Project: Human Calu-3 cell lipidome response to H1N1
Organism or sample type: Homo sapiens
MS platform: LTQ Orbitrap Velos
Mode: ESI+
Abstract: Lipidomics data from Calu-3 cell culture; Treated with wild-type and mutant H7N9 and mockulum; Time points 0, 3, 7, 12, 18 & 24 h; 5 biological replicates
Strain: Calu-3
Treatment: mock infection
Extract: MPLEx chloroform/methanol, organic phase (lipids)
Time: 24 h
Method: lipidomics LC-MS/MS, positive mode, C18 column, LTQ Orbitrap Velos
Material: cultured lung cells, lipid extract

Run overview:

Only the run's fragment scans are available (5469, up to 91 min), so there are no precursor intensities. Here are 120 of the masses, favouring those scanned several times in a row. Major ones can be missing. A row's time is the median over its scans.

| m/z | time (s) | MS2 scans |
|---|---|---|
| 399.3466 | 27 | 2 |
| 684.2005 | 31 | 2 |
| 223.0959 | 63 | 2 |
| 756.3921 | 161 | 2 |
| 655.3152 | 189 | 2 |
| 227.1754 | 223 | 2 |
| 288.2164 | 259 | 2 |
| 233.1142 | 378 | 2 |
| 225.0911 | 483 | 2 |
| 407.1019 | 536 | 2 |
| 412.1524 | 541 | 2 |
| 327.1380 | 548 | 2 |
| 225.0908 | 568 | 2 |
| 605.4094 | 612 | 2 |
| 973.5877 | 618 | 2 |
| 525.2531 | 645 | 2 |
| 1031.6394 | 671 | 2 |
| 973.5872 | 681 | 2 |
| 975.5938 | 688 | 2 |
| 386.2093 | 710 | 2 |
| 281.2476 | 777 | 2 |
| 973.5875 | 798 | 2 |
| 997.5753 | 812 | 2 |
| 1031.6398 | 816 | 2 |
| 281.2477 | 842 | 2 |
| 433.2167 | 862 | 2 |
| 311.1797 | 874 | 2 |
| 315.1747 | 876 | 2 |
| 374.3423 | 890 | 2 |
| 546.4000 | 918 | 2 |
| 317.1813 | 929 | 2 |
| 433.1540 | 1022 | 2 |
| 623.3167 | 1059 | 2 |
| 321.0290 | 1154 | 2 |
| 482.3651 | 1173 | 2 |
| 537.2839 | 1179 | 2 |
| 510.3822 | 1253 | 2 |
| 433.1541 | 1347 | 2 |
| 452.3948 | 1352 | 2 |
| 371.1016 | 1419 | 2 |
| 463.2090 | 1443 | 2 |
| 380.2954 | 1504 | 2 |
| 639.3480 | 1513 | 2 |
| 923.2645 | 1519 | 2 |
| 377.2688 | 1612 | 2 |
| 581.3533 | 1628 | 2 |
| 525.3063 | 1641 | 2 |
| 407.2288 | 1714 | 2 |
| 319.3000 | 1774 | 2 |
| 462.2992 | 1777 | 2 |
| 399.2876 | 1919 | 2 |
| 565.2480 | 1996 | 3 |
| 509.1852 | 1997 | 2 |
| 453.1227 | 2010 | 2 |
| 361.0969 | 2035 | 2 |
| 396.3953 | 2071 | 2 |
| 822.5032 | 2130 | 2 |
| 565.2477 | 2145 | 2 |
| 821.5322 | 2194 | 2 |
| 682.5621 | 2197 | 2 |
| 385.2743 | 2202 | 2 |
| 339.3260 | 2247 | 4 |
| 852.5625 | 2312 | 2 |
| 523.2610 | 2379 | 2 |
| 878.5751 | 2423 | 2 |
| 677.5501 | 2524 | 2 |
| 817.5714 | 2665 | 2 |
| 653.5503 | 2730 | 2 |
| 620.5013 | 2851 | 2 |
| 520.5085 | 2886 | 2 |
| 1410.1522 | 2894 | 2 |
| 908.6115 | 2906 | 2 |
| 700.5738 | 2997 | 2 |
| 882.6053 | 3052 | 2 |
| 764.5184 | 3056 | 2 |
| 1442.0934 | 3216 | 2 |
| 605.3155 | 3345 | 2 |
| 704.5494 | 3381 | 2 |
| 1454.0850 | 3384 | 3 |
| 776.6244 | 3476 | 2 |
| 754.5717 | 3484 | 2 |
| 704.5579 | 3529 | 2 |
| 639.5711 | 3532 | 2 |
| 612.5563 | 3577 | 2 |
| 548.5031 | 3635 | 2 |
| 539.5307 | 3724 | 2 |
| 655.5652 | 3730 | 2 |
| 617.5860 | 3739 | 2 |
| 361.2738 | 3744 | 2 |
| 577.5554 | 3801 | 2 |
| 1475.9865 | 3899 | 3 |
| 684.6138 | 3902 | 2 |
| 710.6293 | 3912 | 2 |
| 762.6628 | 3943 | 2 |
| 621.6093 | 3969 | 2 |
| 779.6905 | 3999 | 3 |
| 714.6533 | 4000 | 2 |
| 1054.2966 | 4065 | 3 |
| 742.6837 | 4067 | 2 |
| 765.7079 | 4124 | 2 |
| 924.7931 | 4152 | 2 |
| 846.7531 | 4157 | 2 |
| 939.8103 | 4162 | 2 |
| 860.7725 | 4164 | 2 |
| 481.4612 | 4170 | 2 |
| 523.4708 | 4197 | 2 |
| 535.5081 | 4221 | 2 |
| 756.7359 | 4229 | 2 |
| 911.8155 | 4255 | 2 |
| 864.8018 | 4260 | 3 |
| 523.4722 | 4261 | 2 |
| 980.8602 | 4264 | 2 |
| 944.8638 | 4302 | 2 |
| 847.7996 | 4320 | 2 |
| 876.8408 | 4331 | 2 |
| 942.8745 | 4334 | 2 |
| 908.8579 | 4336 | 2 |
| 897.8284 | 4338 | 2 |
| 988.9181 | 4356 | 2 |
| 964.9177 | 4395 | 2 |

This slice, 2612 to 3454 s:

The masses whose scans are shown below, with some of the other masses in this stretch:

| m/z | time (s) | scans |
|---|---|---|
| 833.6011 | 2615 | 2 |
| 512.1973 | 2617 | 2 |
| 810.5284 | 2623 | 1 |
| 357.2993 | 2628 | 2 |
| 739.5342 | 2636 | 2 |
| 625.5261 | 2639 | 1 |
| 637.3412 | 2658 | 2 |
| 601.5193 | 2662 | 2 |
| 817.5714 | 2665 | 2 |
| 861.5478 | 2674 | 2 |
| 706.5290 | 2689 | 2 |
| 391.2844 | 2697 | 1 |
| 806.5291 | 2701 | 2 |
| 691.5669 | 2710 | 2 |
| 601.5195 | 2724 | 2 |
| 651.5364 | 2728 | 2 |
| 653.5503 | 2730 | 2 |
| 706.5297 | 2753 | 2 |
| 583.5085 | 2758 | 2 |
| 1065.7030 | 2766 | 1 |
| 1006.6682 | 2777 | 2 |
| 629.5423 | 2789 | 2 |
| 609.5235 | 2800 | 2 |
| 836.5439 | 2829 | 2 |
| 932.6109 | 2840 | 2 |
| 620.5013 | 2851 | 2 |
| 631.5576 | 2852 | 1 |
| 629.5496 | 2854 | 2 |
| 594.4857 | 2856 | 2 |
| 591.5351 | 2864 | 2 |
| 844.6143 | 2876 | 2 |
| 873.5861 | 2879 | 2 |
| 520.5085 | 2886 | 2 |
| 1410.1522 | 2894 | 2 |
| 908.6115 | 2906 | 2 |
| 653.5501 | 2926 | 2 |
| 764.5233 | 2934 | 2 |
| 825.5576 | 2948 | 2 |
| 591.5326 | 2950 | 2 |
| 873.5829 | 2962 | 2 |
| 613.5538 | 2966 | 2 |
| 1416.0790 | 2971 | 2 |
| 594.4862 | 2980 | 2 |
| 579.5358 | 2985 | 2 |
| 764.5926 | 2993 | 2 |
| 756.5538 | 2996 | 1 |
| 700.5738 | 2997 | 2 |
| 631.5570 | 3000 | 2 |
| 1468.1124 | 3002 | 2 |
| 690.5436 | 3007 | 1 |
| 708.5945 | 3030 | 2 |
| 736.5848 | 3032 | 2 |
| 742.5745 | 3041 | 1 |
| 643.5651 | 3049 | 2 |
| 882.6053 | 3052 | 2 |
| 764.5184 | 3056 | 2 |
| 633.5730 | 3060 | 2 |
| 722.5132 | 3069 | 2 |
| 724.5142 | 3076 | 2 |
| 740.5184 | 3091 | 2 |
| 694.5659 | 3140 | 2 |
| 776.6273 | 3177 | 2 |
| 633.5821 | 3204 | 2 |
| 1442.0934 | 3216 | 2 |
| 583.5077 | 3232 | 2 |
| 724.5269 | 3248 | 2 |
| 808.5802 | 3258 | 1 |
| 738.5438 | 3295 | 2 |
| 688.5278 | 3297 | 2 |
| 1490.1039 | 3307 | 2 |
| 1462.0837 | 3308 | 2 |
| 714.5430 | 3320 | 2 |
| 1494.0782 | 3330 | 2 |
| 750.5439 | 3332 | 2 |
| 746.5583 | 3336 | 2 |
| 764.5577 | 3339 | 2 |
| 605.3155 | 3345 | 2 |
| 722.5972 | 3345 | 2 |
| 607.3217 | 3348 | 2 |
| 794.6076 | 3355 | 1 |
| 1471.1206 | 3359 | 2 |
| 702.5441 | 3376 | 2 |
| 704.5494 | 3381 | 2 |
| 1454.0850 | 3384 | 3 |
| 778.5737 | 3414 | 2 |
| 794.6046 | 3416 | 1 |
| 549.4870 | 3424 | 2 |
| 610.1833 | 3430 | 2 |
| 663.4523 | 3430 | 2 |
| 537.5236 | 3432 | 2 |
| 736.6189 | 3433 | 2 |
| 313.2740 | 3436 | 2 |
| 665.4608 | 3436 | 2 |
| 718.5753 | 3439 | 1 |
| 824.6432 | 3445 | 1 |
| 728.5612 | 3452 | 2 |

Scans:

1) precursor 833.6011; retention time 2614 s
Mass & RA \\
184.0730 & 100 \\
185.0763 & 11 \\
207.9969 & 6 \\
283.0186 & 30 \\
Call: Tentative composition C44H86N2O10P+. This ion alone may not settle the call. Confidence 0.53.
Fragment ions: m/z 184.0730 C5H15NO4P+

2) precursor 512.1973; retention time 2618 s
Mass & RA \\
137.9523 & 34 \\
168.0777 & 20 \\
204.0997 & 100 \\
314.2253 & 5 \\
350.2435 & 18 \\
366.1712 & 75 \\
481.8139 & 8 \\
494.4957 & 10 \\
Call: Composition C20H34NO14+; not identified further. A better scan would help confirm this.

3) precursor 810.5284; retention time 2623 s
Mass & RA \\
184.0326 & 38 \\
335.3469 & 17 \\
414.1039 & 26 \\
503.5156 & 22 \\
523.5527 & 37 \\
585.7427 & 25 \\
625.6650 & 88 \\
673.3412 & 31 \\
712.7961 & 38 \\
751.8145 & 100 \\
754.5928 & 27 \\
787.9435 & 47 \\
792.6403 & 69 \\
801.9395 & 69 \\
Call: Tentative composition C44H77NO10P+.

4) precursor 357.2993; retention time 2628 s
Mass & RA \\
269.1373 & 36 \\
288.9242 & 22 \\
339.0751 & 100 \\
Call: Composition C21H41O4+; not identified further. A better scan would help confirm this.

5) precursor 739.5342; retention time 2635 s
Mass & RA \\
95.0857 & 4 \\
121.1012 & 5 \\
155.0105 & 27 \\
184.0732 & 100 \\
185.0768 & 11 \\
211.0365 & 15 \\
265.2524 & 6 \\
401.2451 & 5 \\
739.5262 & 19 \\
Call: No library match. Tentative formulas, best first: C39H77N2NaO7P+ 0.10.

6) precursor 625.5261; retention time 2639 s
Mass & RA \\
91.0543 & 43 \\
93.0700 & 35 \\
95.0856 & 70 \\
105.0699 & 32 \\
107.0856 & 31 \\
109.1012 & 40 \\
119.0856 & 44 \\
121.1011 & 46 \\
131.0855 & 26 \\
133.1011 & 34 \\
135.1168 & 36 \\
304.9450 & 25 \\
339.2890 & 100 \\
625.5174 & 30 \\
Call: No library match. No formula scored well. Low-mass fragments fit 135.1168 C10H15+, 133.1011 C10H13+, 131.0855 C10H11+, 121.1011 C9H13+, 119.0856 C9H11+, 109.1012 C8H13+, 107.0856 C8H11+, 105.0699 C8H9+, 95.0856 C7H11+, 93.0700 C7H9+, 91.0543 C7H7+.

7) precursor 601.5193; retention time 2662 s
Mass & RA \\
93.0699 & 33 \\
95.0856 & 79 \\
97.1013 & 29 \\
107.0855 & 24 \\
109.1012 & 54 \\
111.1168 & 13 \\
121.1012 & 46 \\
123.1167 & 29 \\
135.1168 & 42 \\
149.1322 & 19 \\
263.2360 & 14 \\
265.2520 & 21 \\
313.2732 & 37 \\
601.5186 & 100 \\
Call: C39H69O4+; most likely C39H70O5 as [M+H-H2O]+. No structure assigned. Confidence 0.82.
Fragment ions: m/z 601.5186 C39H69O4+ precursor | m/z 313.2732 C19H37O3+ | m/z 265.2520 C18H33O+ | m/z 263.2360 C18H31O+ | m/z 149.1322 C11H17+ | m/z 135.1168 C10H15+ | m/z 123.1167 C9H15+ | m/z 121.1012 C9H13+ | m/z 111.1168 C8H15+ | m/z 109.1012 C8H13+ | m/z 107.0855 C8H11+ | m/z 97.1013 C7H13+ | m/z 95.0856 C7H11+ | m/z 93.0699 C7H9+

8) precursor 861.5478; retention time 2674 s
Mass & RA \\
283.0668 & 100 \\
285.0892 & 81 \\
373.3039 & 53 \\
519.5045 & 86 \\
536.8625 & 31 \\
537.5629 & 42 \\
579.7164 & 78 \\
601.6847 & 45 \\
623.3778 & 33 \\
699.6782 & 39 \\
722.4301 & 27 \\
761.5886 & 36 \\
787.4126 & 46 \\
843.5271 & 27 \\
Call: Tentative composition C45H82O13P+. This ion alone may not settle the call.

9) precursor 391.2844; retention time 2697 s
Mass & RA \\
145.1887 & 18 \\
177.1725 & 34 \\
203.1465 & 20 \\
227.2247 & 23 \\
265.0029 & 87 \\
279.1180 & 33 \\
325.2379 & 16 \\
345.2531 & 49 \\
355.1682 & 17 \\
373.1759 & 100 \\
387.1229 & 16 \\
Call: Tentative composition C24H39O4+. Some main peaks are unassigned, so the spectrum may be mixed.

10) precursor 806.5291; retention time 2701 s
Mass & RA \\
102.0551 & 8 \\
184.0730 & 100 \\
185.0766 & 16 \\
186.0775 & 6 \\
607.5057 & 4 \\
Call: Tentative composition C45H77NO9P+.
Fragment ions: m/z 184.0730 C5H15NO4P+ | m/z 102.0551 C4H8NO2+

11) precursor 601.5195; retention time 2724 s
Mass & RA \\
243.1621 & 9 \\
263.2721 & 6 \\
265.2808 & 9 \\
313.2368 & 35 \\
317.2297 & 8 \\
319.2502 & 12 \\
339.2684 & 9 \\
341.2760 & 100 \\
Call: Tentative composition C39H69O4+. Some main peaks are unassigned, so the spectrum may be mixed.

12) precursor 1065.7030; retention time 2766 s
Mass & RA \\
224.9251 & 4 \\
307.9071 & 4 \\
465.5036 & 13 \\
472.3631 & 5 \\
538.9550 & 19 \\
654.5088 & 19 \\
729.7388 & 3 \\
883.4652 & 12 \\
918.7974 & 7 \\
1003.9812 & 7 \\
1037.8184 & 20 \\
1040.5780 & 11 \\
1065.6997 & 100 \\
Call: Tentative composition C54H101N2O18+. This ion alone may not settle the call.

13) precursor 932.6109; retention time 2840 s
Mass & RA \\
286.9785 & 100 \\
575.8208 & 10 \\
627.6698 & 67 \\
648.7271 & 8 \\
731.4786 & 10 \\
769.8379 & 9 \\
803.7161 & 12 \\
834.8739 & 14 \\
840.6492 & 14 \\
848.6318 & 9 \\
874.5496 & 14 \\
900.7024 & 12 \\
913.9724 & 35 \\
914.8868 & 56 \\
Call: Tentative composition C49H89NO13P+. The selected precursor is its M+2 isotope peak.

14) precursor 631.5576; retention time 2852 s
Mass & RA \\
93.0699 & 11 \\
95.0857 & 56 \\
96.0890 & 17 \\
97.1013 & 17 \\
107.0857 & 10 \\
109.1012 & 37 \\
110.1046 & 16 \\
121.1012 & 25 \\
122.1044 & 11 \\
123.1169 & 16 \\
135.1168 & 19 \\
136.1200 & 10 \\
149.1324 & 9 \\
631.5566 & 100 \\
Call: Tentative composition C41H73O4+.

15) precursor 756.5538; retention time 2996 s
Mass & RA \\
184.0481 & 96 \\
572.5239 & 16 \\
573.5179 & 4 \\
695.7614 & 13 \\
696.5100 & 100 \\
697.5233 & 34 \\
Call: Tentative composition C42H79NO8P+. A better scan would help confirm this.

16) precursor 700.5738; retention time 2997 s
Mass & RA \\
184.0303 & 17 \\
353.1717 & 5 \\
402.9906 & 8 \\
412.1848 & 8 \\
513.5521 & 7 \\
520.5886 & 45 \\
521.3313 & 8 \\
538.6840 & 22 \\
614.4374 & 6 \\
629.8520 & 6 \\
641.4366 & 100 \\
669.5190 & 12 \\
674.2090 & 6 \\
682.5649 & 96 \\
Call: Tentative composition C40H78NO8+.

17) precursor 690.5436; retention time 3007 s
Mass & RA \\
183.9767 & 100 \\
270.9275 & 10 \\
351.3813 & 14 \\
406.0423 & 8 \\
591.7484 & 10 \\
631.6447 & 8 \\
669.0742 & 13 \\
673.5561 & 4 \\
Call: Tentative composition C38H77NO7P+. Confidence 0.71.

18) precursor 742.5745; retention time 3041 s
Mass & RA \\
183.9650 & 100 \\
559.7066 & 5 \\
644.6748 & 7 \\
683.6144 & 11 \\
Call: Tentatively the lipid PC 34:1 (C42H82NO8P, [M+H-H2O]+). Confidence 0.51.
Fragment ions: m/z 183.9650 C2H3NO7P+

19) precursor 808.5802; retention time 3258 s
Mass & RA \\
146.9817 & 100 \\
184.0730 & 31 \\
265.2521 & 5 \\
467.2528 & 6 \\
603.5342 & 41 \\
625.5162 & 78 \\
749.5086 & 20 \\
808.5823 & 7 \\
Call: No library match. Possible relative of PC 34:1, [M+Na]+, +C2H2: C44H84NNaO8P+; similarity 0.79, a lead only. No formula scored well. Losses from the precursor: C3H9N to 749.5086.

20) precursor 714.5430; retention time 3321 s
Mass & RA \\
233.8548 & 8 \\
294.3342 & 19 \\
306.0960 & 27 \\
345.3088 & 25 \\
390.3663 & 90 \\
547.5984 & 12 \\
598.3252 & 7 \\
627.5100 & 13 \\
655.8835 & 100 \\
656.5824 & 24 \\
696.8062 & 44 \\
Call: Composition C40H77NO7P+; not identified further. A better scan would help confirm this. Some main peaks are unassigned, so the spectrum may be mixed.

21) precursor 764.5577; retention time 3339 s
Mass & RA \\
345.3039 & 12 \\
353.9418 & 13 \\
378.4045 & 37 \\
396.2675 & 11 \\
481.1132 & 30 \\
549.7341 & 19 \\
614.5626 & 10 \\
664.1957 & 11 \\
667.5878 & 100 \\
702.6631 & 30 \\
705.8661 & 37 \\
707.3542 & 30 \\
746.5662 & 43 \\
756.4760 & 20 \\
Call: Composition C44H79NO7P+; not identified further. A better scan would help confirm this.

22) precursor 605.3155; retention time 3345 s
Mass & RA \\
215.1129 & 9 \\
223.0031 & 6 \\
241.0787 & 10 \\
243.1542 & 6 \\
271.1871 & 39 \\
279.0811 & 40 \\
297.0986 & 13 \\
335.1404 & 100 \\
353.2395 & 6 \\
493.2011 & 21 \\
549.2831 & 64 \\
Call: Composition C33H51O6P2+; not identified further. A better scan would help confirm this.

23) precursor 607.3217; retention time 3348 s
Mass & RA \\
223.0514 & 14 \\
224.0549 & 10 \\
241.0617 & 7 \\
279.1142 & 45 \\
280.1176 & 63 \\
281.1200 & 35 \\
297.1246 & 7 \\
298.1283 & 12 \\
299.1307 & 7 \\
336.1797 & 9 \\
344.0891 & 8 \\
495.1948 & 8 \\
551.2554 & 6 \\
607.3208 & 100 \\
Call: Tentative composition C33H51O6P2+. The selected precursor is its M+2 isotope peak.

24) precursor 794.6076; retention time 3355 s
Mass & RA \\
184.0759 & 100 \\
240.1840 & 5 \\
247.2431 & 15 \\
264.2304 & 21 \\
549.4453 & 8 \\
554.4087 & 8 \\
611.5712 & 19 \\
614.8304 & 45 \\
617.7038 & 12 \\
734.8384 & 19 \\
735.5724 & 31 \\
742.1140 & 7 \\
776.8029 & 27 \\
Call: Likely the lipid PC O-38:5 (C46H84NO7P, [M+H]+).

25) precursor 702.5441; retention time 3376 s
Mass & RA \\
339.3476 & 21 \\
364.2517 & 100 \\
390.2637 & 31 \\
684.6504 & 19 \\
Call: Tentative composition C39H77NO7P+. Confidence 0.80.

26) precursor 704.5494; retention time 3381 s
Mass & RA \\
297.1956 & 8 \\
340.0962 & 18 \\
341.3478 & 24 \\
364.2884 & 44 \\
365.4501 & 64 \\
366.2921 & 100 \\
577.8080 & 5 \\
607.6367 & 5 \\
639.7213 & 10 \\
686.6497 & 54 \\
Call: Tentative composition C39H77NO7P+. The selected precursor is its M+2 isotope peak.

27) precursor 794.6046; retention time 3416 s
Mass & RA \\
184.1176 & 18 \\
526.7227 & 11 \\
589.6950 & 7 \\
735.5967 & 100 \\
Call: Tentative composition C46H85NO7P+. A better scan would help confirm this.

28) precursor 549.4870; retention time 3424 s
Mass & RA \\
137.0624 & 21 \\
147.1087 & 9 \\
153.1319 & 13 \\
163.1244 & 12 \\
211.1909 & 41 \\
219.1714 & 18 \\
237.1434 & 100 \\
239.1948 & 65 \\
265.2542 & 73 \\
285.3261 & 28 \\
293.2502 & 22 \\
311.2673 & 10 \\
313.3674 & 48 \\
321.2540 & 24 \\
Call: Composition C35H65O4+; not identified further. A better scan would help confirm this.

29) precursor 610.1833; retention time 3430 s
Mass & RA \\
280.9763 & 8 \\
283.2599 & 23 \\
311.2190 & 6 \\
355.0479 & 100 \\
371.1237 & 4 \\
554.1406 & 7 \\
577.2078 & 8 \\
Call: Likely siloxane background ion. A better scan would help confirm this. Confidence 0.93.

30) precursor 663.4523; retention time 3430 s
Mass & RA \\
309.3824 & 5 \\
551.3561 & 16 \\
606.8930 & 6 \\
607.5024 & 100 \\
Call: Composition C42H64O4P+; not identified further. A better scan would help confirm this. Some main peaks are unassigned, so the spectrum may be mixed.

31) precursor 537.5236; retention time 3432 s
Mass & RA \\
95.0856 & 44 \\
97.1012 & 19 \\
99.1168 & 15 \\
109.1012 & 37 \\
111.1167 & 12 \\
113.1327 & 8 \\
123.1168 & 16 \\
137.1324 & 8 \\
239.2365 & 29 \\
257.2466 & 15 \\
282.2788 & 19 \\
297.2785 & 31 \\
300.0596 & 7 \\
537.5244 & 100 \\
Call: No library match. Tentative formulas, best first: C35H69O3+ 0.87. If right, neutral C35H68O3, [M+H]+. Assuming C35H69O3+: assigned product ions: 297.2785 C19H37O2+, 257.2466 C16H33O2+, 239.2365 C16H31O+, 137.1324 C10H17+, 123.1168 C9H15+, 113.1327 C8H17+, 111.1167 C8H15+, 109.1012 C8H13+, 99.1168 C7H15+, 97.1012 C7H13+, 95.0856 C7H11+.

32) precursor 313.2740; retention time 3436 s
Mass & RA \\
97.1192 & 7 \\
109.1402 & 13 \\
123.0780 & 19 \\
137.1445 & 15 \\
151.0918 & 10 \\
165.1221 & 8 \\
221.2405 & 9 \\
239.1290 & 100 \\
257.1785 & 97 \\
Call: Composition C19H37O3+; not identified further. A better scan would help confirm this. Some main peaks are unassigned, so the spectrum may be mixed.

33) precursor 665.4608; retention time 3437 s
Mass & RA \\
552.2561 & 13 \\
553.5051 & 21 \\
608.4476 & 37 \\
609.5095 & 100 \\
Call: Tentative composition C42H64O4P+. The selected precursor is its M+2 isotope peak.

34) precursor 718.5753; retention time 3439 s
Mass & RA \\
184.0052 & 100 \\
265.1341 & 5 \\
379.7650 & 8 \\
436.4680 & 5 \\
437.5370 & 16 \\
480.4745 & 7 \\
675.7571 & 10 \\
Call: Composition C40H81NO7P+; not identified further. A better scan would help confirm this.

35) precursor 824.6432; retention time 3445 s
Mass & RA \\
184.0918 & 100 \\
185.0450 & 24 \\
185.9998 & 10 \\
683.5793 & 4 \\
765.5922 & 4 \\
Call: Tentative composition C48H89NO7P+. The selected precursor is its M+2 isotope peak.

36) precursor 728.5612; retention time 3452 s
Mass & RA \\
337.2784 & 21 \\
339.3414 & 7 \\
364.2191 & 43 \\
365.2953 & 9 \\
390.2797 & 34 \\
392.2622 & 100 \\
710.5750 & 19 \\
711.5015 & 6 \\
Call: C41H79NO7P+; most likely C41H78NO7P as [M+H]+. No structure assigned. Confidence 0.92. Class: Glycerophospholipids. A better scan would help confirm this.
Fragment ions: m/z 390.2797 C27H36NO+

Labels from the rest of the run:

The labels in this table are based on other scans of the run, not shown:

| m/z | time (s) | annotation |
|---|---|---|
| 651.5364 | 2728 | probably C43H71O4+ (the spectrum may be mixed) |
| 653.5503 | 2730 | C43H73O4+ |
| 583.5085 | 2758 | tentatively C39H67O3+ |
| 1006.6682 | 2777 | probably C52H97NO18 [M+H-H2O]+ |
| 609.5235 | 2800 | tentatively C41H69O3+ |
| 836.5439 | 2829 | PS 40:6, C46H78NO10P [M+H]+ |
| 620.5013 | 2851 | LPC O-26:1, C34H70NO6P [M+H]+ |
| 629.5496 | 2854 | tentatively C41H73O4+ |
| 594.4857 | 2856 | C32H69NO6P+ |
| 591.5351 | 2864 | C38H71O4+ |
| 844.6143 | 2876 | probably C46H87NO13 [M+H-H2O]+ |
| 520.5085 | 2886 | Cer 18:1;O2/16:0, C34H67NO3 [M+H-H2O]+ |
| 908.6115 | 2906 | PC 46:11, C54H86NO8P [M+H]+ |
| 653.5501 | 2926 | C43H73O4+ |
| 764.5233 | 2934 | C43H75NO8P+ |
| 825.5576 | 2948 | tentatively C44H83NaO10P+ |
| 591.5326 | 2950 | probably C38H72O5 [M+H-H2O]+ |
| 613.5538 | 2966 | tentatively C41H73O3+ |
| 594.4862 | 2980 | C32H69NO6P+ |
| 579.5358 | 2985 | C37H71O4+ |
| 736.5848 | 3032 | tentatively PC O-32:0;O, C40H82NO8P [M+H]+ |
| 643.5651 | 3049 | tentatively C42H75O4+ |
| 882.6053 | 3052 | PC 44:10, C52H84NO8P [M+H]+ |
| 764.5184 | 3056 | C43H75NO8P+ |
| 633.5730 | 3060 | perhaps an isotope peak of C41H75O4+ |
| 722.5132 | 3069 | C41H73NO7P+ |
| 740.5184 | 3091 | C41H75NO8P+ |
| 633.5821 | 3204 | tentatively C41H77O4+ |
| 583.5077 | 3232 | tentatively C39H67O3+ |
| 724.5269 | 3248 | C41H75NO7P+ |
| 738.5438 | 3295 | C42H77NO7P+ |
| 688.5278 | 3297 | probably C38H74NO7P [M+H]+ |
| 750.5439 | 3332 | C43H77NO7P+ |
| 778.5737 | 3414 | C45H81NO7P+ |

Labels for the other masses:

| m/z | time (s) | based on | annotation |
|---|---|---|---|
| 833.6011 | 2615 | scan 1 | tentatively C44H86N2O10P+ |
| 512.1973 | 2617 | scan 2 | probably C20H34NO14+ |
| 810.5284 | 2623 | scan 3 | tentatively C44H77NO10P+ |
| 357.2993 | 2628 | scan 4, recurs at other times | probably C21H41O4+ (perhaps background, or a peak's tail) |
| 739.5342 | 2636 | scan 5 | unassigned |
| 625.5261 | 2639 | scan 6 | unassigned |
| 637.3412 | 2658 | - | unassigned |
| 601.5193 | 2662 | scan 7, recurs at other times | probably C39H70O5 [M+H-H2O]+ (perhaps background, or a peak's tail) |
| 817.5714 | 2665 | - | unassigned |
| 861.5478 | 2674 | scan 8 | tentatively C45H82O13P+ |
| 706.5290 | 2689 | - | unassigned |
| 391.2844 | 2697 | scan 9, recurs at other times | tentatively C24H39O4+ (the spectrum may be mixed) (perhaps background, or a peak's tail) |
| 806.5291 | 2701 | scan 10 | tentatively C45H77NO9P+ |
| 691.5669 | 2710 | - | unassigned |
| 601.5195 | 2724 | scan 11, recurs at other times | tentatively C39H69O4+ (the spectrum may be mixed) (perhaps background, or a peak's tail) |
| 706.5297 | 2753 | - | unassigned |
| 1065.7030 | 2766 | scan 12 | tentatively C54H101N2O18+ |
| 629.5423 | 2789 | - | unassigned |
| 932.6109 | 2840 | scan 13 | perhaps an isotope peak of C49H89NO13P+ |
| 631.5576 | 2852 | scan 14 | perhaps an isotope peak of C41H73O4+ |
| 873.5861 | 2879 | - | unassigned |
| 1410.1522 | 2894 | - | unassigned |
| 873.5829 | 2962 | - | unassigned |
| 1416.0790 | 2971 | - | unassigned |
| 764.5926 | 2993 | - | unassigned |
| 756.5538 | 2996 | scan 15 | tentatively C42H79NO8P+ |
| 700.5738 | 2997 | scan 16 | tentatively C40H78NO8+ |
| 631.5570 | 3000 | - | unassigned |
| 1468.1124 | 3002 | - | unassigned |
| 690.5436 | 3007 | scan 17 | tentatively C38H77NO7P+ |
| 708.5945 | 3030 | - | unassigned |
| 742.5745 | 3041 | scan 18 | tentatively PC 34:1, C42H82NO8P [M+H-H2O]+ |
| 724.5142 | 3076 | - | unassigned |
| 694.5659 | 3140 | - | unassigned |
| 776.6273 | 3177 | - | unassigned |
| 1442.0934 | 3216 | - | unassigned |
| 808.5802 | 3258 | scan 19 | unassigned |
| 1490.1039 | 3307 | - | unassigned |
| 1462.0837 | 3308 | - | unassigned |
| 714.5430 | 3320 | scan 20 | probably C40H77NO7P+ (the spectrum may be mixed) |
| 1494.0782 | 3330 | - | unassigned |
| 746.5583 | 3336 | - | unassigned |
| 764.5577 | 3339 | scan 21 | probably C44H79NO7P+ |
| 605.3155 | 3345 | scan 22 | probably C33H51O6P2+ |
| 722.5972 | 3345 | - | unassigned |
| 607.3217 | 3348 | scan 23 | perhaps an isotope peak of C33H51O6P2+ |
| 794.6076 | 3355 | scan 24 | likely PC O-38:5, C46H84NO7P [M+H]+ |
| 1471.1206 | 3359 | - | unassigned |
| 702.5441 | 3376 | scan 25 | tentatively C39H77NO7P+ |
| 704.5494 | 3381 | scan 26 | perhaps an isotope peak of C39H77NO7P+ |
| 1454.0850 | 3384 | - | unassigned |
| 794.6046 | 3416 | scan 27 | tentatively C46H85NO7P+ |
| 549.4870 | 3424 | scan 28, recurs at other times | probably C35H65O4+ (perhaps background, or a peak's tail) |
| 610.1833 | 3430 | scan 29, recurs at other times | probably a siloxane background ion (perhaps background, or a peak's tail) |
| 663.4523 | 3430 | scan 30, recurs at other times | probably C42H64O4P+ (the spectrum may be mixed) (perhaps background, or a peak's tail) |
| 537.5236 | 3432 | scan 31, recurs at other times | unassigned (perhaps background, or a peak's tail) |
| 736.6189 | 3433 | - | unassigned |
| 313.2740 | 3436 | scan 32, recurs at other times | probably C19H37O3+ (the spectrum may be mixed) (perhaps background, or a peak's tail) |
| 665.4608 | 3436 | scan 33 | perhaps an isotope peak of C42H64O4P+ |
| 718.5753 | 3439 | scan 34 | probably C40H81NO7P+ |
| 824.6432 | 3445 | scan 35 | perhaps an isotope peak of C48H89NO7P+ |
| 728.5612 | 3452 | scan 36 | probably C41H78NO7P [M+H]+ |